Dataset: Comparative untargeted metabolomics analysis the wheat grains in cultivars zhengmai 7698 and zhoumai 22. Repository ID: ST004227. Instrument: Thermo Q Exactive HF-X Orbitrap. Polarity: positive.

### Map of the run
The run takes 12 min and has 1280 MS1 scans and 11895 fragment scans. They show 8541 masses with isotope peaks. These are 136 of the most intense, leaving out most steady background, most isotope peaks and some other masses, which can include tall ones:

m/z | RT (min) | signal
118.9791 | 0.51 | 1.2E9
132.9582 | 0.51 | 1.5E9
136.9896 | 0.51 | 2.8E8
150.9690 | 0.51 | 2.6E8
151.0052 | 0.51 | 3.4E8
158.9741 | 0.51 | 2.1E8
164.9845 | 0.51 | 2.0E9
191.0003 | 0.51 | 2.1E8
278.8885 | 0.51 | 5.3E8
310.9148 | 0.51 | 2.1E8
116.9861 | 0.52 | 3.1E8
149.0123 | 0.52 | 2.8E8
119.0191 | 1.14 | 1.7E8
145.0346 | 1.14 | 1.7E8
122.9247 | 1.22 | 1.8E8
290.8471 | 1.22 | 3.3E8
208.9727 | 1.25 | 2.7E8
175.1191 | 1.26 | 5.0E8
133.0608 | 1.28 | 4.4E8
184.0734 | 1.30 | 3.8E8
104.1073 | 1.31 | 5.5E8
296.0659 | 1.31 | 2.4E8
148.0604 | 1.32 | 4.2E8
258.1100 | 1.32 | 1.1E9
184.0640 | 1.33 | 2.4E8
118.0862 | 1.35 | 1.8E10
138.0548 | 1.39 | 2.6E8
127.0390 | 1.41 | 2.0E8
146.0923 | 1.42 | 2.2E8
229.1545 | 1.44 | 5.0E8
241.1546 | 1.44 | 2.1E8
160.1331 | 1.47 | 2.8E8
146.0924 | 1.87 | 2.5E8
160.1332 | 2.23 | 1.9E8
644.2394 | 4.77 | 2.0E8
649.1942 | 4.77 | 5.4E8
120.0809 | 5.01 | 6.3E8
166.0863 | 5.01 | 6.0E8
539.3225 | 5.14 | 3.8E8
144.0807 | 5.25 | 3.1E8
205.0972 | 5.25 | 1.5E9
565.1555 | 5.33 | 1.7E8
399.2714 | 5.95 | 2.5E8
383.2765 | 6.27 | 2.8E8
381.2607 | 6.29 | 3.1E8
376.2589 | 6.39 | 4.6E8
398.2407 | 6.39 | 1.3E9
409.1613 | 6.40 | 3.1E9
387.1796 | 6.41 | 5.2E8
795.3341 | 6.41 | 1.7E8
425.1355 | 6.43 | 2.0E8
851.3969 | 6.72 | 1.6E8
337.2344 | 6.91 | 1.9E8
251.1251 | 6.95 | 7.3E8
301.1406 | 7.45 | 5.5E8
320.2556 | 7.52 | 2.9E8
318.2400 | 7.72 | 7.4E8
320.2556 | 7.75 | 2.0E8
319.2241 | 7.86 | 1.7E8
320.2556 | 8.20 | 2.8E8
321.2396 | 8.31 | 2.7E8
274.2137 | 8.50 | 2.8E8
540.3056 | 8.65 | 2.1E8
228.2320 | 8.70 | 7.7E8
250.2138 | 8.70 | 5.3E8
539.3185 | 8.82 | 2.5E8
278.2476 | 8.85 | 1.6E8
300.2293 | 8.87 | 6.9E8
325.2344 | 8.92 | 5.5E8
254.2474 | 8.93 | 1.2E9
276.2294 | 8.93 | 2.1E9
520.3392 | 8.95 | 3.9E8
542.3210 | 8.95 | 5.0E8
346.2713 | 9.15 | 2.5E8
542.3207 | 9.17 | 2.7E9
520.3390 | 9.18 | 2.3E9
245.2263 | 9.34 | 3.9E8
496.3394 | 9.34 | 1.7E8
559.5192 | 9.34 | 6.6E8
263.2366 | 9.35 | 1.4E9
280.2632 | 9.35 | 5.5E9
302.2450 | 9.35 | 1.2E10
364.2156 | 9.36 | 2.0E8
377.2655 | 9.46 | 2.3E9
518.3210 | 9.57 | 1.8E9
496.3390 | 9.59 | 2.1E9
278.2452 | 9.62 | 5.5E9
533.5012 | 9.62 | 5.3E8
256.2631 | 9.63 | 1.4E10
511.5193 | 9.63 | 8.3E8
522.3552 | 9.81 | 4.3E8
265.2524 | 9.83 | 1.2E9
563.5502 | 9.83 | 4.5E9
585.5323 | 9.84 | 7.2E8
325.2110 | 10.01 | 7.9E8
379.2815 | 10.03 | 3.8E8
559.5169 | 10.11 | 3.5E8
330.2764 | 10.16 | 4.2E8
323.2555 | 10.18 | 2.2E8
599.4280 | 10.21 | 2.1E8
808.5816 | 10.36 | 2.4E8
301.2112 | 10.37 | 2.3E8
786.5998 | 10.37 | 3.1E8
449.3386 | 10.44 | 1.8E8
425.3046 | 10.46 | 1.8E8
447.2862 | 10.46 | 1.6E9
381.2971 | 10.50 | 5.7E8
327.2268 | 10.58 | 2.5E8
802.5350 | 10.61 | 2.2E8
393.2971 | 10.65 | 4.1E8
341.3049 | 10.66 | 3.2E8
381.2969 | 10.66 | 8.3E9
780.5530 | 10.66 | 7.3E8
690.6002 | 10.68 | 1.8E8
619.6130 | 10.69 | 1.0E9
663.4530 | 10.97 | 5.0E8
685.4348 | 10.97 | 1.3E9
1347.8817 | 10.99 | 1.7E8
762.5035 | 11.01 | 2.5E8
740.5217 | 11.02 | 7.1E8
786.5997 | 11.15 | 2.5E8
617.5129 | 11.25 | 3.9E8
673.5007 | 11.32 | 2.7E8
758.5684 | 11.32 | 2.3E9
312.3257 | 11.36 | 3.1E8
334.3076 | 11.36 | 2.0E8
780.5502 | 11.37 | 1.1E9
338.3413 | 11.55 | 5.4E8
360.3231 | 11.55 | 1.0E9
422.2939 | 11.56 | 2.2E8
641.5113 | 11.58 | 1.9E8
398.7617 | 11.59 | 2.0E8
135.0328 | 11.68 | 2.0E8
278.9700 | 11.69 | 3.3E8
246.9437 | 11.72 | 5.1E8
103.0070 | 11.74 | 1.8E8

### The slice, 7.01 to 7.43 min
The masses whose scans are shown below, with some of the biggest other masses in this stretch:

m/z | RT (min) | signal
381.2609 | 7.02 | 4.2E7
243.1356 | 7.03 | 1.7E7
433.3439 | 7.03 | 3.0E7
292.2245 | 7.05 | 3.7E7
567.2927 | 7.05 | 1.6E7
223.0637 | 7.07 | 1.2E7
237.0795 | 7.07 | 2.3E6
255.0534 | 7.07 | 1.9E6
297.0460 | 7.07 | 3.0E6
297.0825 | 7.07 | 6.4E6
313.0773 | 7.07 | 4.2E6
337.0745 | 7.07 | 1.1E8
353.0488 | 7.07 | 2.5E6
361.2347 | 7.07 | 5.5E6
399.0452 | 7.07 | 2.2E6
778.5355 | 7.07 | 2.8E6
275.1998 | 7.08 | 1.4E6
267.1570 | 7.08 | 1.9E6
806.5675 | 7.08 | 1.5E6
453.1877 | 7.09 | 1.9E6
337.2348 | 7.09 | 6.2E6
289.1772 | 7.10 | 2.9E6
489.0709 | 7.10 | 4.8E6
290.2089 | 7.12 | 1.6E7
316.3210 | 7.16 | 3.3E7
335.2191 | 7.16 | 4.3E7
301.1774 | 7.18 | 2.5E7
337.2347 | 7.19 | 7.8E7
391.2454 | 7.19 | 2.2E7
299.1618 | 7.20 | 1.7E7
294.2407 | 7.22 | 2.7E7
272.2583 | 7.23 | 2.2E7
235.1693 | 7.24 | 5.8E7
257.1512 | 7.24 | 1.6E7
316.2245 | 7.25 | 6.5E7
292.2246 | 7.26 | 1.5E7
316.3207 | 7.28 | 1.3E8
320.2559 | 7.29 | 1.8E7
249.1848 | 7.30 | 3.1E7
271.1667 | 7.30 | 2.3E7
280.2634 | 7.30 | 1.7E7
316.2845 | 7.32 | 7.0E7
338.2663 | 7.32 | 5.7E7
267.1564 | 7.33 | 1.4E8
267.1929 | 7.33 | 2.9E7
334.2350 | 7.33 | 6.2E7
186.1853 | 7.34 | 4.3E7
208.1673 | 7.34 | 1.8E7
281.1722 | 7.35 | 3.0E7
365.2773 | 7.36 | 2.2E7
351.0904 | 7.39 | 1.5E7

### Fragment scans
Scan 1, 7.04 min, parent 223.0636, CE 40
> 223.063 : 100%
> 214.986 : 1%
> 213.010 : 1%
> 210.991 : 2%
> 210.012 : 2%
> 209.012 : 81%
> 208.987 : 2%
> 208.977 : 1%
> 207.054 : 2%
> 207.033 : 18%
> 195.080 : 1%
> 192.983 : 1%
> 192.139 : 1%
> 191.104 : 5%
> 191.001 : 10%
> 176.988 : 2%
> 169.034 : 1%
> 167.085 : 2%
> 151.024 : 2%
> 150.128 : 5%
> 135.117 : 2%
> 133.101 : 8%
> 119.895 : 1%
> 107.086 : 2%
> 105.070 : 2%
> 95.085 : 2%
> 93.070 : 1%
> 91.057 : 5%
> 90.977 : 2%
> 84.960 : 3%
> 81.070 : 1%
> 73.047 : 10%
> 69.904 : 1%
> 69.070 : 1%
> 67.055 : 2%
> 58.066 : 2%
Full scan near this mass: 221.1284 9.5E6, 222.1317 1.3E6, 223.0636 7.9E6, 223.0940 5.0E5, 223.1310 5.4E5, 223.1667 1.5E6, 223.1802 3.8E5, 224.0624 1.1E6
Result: Unassigned.

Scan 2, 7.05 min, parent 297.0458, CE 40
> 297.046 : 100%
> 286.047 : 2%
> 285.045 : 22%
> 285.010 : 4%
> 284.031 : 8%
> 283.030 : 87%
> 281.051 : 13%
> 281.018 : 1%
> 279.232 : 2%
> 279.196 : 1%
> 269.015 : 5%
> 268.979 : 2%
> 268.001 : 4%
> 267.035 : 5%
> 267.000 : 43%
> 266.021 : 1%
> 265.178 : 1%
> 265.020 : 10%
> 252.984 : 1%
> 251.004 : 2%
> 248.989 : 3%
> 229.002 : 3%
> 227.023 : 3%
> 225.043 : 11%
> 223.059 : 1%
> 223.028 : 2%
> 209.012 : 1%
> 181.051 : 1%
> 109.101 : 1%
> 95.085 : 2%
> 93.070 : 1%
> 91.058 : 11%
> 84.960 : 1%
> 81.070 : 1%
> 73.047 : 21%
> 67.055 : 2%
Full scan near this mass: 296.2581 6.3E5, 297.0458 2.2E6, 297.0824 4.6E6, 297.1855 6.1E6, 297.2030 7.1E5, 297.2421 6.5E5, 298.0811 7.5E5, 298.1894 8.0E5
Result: Tentative formulas, best first: C12H14N2O3PS+ 0.56; C10H17O6S2+ 0.23; C13H14ClN2O2S+ 0.21. If right, neutral C12H13N2O3PS, [M+H]+. Under C12H14N2O3PS+: peaks explained: 283.030 C11H12N2O3PS+, 269.015 C10H10N2O3PS+, 267.000 C10H8N2O3PS+, 225.043 C9H10N2O3P+. The spectrum may be mixed.

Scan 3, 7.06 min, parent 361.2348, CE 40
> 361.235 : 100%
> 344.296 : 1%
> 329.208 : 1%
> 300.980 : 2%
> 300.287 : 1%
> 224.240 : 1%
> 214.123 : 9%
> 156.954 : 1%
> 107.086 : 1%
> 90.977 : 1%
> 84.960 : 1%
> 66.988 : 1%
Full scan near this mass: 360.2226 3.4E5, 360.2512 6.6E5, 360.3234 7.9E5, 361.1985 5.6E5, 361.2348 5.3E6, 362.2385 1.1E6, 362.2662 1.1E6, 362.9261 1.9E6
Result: Tentative composition C20H34NaO4+. This scan alone may not settle the call.

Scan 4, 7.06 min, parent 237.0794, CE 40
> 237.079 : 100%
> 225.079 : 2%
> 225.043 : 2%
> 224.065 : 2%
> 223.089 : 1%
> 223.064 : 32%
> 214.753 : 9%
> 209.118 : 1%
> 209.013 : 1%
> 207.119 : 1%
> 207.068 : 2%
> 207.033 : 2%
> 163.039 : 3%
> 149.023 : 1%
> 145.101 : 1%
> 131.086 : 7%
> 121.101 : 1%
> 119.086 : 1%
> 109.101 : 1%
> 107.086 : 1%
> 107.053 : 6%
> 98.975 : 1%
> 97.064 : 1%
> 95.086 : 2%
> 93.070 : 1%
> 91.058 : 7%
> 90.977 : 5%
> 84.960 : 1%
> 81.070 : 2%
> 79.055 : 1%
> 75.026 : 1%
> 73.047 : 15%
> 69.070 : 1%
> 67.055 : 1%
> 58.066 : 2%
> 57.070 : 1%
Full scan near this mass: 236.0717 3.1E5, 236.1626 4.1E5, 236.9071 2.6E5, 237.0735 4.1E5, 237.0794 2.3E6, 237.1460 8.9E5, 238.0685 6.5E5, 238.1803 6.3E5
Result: Reads as siloxane background ion. (p = 0.95) The spectrum may be mixed.

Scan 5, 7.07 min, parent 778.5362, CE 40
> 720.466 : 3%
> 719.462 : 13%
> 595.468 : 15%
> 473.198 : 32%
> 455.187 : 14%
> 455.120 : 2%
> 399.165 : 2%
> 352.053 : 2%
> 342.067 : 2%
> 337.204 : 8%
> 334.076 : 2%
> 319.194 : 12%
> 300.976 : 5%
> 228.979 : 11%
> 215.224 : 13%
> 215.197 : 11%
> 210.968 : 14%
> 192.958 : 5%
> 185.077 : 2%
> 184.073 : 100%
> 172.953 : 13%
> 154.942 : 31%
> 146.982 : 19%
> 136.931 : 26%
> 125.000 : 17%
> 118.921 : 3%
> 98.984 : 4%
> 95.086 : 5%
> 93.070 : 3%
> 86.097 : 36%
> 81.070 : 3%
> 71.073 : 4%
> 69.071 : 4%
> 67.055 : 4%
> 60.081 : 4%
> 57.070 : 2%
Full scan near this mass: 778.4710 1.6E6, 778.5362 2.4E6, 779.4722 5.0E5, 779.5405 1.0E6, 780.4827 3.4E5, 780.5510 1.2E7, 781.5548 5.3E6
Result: Ion C44H77NO8P+, likely [M+H]+ of C44H76NO8P; structure open. (p = 0.81). Class: Glycerophospholipids. This scan alone may not settle the call.
Peaks:
86.097 C5H12N+
95.086 C7H11+
125.000 C2H6O4P+
184.073 C5H15NO4P+
228.979 C7H4NO6P+•
319.194 C22H25NO+•
595.468 C32H68O7P+ (C12H9NO lost)

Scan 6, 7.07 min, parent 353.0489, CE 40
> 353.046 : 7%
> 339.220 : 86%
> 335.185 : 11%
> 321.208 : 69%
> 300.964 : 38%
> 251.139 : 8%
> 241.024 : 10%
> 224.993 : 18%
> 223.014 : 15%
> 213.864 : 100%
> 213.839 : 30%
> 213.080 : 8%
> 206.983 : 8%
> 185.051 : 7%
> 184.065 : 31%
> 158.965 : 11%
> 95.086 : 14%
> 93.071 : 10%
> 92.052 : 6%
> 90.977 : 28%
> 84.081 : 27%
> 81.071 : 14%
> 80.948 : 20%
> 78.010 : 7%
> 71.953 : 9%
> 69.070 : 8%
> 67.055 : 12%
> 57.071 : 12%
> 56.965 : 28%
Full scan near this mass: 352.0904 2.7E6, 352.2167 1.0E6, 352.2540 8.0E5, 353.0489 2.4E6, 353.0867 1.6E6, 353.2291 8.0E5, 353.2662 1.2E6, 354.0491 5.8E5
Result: Low-mass fragments fit 95.086 C7H11+, 93.071 C7H9+, 84.081 C5H10N+, 81.071 C6H9+, 69.070 C5H9+, 67.055 C5H7+, 57.071 C4H9+. Commonly read as 84.081 (lysine or pipecolate immonium), though other structures fit. The spectrum may be mixed.

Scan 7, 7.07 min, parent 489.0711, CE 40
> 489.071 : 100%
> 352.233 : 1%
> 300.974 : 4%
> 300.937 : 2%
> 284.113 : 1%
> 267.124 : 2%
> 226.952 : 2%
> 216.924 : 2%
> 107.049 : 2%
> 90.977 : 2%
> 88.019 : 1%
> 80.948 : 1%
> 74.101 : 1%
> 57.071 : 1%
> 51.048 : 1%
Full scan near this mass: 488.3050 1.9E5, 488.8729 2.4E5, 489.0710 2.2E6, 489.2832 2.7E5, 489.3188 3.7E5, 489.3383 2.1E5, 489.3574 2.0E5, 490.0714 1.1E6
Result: Reads as inorganic or metal-containing ion. This scan alone may not settle the call. (p = 0.78)

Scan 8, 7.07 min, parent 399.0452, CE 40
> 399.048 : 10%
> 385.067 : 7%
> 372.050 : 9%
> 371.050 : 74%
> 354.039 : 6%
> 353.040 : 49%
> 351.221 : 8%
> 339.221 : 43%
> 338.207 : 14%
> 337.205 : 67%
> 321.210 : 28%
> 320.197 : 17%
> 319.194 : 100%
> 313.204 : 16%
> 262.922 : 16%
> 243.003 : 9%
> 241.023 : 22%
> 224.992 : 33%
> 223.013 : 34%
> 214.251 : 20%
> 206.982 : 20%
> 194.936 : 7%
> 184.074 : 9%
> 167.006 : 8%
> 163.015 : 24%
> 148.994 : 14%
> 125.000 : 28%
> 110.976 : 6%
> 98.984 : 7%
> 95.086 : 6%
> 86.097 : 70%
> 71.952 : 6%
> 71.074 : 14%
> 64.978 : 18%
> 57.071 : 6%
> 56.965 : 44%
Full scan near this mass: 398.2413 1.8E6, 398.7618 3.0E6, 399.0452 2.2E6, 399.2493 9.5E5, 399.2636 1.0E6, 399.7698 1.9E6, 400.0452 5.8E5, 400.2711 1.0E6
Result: Precursor loses CO to 371.050, CH2O2 to 353.040, C6H8O6 to 223.013. Low-mass fragments fit 95.086 C7H11+, 86.097 C5H12N+, 57.071 C4H9+. The spectrum may be mixed.

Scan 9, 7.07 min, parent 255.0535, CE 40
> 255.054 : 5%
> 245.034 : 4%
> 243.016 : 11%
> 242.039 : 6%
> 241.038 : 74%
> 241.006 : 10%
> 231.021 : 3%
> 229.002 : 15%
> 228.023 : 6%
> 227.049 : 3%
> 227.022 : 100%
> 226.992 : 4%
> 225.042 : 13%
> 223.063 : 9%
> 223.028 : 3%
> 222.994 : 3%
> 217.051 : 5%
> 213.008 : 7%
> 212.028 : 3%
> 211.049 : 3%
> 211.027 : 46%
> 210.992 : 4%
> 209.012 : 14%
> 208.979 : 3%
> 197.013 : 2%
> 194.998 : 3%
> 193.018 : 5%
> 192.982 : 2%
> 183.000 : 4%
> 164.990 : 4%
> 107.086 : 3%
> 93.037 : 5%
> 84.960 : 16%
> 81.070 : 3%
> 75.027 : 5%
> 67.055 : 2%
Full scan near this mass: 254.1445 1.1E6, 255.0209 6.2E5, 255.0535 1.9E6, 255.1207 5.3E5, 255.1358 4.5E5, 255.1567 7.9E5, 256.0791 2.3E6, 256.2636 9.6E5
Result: Precursor loses C2H4 to 227.022. Tentative formulas, best first: C8H15O7S+ 0.70; C10H12N2O4P+ 0.13. Under C8H15O7S+: assigned ions: 241.038 C7H13O7S+, 227.022 C6H11O7S+, 225.042 C7H13O6S+, 211.027 C6H11O6S+, 209.012 C6H9O6S+, 193.018 C6H9O5S+, 93.037 C3H9OS+, 75.027 C3H7S+. The spectrum may be mixed.

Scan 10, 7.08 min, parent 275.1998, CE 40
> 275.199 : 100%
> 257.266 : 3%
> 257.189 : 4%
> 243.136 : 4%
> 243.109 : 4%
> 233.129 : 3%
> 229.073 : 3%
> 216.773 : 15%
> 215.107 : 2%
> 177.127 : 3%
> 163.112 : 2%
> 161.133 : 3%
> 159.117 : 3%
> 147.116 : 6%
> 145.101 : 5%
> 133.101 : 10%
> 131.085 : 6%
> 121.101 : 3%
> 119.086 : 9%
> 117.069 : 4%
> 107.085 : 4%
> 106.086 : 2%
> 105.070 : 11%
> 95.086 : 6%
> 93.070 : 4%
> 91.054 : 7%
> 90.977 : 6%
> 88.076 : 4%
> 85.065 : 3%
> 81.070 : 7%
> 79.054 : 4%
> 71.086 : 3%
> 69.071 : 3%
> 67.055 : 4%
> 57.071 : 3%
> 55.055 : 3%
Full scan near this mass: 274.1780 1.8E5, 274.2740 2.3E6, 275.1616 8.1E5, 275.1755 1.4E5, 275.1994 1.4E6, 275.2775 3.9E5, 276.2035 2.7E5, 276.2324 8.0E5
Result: Low-mass fragments fit 161.133 C12H17+, 159.117 C12H15+, 147.116 C11H15+, 145.101 C11H13+, 133.101 C10H13+, 131.085 C10H11+, 121.101 C9H13+, 119.086 C9H11+, 107.085 C8H11+, 105.070 C8H9+, 95.086 C7H11+, 93.070 C7H9+, 91.054 C7H7+, 85.065 C5H9O+, 81.070 C6H9+, 79.054 C6H7+, 71.086 C5H11+, 69.071 C5H9+, 67.055 C5H7+, 57.071 C4H9+, 55.055 C4H7+. Commonly read as 91.054 (benzyl or tropylium), though other structures fit. The spectrum may be mixed.

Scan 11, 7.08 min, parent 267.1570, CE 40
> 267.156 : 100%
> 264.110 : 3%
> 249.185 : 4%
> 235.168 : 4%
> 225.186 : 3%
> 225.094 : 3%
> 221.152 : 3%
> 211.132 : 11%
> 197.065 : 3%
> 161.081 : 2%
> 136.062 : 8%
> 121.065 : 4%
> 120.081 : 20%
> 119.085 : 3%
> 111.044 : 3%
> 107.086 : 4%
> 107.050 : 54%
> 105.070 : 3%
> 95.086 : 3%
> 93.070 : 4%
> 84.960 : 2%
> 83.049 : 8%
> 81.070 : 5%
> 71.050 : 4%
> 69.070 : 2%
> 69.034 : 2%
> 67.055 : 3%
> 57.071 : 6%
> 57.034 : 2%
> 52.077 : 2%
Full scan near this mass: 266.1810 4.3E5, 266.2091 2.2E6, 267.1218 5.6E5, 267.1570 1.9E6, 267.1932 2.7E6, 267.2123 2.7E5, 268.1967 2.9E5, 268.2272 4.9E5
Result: Low-mass fragments fit 120.081 C8H10N+, 95.086 C7H11+, 83.049 C5H7O+, 81.070 C6H9+, 71.050 C4H7O+, 67.055 C5H7+, 57.071 C4H9+. Commonly read as 120.081 (phenylalanine immonium), though other structures fit. The spectrum may be mixed.

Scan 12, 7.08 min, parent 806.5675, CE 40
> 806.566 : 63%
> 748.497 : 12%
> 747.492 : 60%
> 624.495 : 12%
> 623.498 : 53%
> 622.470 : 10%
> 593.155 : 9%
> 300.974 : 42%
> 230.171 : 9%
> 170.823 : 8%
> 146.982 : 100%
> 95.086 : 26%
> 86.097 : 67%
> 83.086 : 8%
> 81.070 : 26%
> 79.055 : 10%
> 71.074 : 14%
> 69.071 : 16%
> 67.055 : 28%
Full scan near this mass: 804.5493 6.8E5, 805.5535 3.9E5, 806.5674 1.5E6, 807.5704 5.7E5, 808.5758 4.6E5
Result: Ion C44H82NNaO8P+, likely [M+Na]+ of C44H82NO8P; structure open. (p = 0.80). Class: Glycerophospholipids.
Peaks:
67.055 C5H7+
69.071 C5H9+
79.055 C6H7+
81.070 C6H9+
83.086 C6H11+
86.097 C5H12N+
95.086 C7H11+
146.982 C2H5NaO4P+
747.492 C41H73NaO8P+ (C3H9N lost)
806.566 C44H82NNaO8P+ precursor

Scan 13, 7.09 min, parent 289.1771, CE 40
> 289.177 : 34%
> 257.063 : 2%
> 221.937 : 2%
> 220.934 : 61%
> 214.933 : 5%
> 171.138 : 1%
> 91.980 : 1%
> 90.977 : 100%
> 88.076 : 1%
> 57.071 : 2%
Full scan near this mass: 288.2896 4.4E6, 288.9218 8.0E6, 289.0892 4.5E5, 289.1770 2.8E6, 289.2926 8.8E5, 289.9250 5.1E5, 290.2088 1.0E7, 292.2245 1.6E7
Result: Tentative composition C16H26NaO3+. Another ion of the same compound would help confirm this. Much of the strong signal is not assigned to this ion. The spectrum may be mixed.

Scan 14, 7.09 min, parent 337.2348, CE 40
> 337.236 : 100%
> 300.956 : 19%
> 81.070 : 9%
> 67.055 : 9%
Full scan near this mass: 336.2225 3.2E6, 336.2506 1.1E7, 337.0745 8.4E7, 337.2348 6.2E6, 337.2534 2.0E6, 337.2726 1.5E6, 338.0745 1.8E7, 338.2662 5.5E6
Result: Ion formula C18H34NaO4+; adduct and structure open. Another ion of the same compound would help confirm this. The spectrum may be mixed.

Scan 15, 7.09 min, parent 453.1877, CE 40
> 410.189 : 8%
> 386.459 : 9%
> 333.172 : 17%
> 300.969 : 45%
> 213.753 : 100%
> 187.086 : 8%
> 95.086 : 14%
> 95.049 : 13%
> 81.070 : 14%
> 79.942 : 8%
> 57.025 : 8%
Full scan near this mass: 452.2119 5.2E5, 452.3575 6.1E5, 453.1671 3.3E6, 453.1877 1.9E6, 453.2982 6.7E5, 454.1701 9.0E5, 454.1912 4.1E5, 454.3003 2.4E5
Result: Low-mass fragments fit 95.086 C7H11+, 81.070 C6H9+. The spectrum may be mixed.

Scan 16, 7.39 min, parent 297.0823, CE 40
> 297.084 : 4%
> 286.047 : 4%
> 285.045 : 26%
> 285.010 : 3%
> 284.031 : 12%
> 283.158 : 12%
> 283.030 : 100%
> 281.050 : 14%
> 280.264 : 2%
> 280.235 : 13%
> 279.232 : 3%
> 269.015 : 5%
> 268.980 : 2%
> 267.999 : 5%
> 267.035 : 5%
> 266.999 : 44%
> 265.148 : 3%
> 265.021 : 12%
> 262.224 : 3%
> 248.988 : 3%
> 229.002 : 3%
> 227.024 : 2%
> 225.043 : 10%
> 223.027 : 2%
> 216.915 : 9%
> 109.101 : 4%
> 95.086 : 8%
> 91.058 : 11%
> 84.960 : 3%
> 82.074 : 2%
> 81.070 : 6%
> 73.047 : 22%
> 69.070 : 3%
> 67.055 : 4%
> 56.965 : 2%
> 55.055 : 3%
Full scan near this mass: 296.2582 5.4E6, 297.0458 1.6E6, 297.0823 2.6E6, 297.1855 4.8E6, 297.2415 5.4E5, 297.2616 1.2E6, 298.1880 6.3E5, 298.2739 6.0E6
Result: Reads as metal adduct ion. This scan alone may not settle the call. (p = 0.78) The spectrum may be mixed.

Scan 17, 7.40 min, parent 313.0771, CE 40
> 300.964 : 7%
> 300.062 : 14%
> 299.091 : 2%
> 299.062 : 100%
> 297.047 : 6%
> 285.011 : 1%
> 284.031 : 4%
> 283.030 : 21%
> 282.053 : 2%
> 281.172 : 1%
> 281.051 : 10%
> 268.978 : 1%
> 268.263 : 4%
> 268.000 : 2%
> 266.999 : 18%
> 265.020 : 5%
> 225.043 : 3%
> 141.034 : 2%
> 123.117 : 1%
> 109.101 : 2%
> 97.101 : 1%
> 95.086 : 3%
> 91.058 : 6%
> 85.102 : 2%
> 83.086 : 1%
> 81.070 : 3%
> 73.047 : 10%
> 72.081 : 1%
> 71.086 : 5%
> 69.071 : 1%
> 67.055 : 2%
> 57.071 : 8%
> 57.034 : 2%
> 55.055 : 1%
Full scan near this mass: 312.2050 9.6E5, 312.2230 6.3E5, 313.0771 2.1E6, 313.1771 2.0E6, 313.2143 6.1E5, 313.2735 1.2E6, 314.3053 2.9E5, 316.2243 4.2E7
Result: Low-mass fragments fit 71.086 C5H11+, 57.071 C4H9+. The spectrum may be mixed.

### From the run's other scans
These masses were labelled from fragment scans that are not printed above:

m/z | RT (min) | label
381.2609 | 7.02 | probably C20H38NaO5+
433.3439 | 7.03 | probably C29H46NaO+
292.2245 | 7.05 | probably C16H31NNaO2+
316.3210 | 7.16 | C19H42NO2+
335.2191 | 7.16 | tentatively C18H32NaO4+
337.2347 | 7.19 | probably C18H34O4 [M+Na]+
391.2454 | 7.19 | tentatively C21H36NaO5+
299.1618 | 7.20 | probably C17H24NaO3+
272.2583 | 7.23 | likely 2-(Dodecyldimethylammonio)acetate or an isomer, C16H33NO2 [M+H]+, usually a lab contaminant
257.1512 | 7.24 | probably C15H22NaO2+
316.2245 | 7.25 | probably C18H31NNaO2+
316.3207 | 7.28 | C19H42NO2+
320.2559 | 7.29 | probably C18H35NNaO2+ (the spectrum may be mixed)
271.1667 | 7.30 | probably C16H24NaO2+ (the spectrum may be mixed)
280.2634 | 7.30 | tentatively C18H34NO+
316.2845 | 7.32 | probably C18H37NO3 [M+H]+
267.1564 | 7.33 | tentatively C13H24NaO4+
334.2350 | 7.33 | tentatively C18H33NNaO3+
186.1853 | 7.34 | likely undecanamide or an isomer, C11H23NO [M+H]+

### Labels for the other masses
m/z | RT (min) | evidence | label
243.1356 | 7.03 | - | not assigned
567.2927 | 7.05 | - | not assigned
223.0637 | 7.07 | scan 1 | not assigned
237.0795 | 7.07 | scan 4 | probably a siloxane background ion
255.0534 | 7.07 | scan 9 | not assigned
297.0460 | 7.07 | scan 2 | not assigned
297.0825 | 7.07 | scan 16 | probably a metal adduct ion
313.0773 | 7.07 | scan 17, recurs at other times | not assigned (perhaps background, or a peak's tail)
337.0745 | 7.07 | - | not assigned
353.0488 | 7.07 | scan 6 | not assigned
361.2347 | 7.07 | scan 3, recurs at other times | tentatively C20H34NaO4+ (perhaps background, or a peak's tail)
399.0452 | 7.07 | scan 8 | not assigned
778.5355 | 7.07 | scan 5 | probably C44H76NO8P [M+H]+
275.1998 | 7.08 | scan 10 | not assigned
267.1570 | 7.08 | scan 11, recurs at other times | not assigned (perhaps background, or a peak's tail)
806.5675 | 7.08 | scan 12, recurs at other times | probably C44H82NO8P [M+Na]+ (perhaps background, or a peak's tail)
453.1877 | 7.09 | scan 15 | not assigned
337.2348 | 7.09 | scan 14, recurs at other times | probably C18H34NaO4+ (the spectrum may be mixed) (perhaps background, or a peak's tail)
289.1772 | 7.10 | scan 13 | tentatively C16H26NaO3+ (the spectrum may be mixed)
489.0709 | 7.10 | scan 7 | probably an inorganic or metal-containing ion
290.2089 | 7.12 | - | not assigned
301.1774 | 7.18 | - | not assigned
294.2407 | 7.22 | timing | probably [M+Na]+ of the molecule that gives 272.2583 (likely 2-(Dodecyldimethylammonio)acetate or an isomer), usually a lab contaminant
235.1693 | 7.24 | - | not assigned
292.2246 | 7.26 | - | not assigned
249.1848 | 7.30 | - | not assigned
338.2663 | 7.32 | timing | probably [M+Na]+ of the molecule that gives 316.2845 (C18H37NO3)
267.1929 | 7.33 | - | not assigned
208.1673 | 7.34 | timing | probably [M+Na]+ of the molecule that gives 186.1853 (likely undecanamide or an isomer)
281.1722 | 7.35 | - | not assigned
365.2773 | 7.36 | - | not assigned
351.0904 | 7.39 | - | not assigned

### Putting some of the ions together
- At 7.23 min, 2 masses probably come from one molecule, likely 2-(Dodecyldimethylammonio)acetate or an isomer (C16H33NO2), usually a lab contaminant: 272.2583 [M+H]+ and 294.2407 [M+Na]+.
- At 7.32 min, 2 masses probably come from one molecule, C18H37NO3: 316.2845 [M+H]+ and 338.2663 [M+Na]+.
- At 7.34 min, 2 masses probably come from one molecule, likely undecanamide or an isomer (C11H23NO): 186.1853 [M+H]+ and 208.1673 [M+Na]+.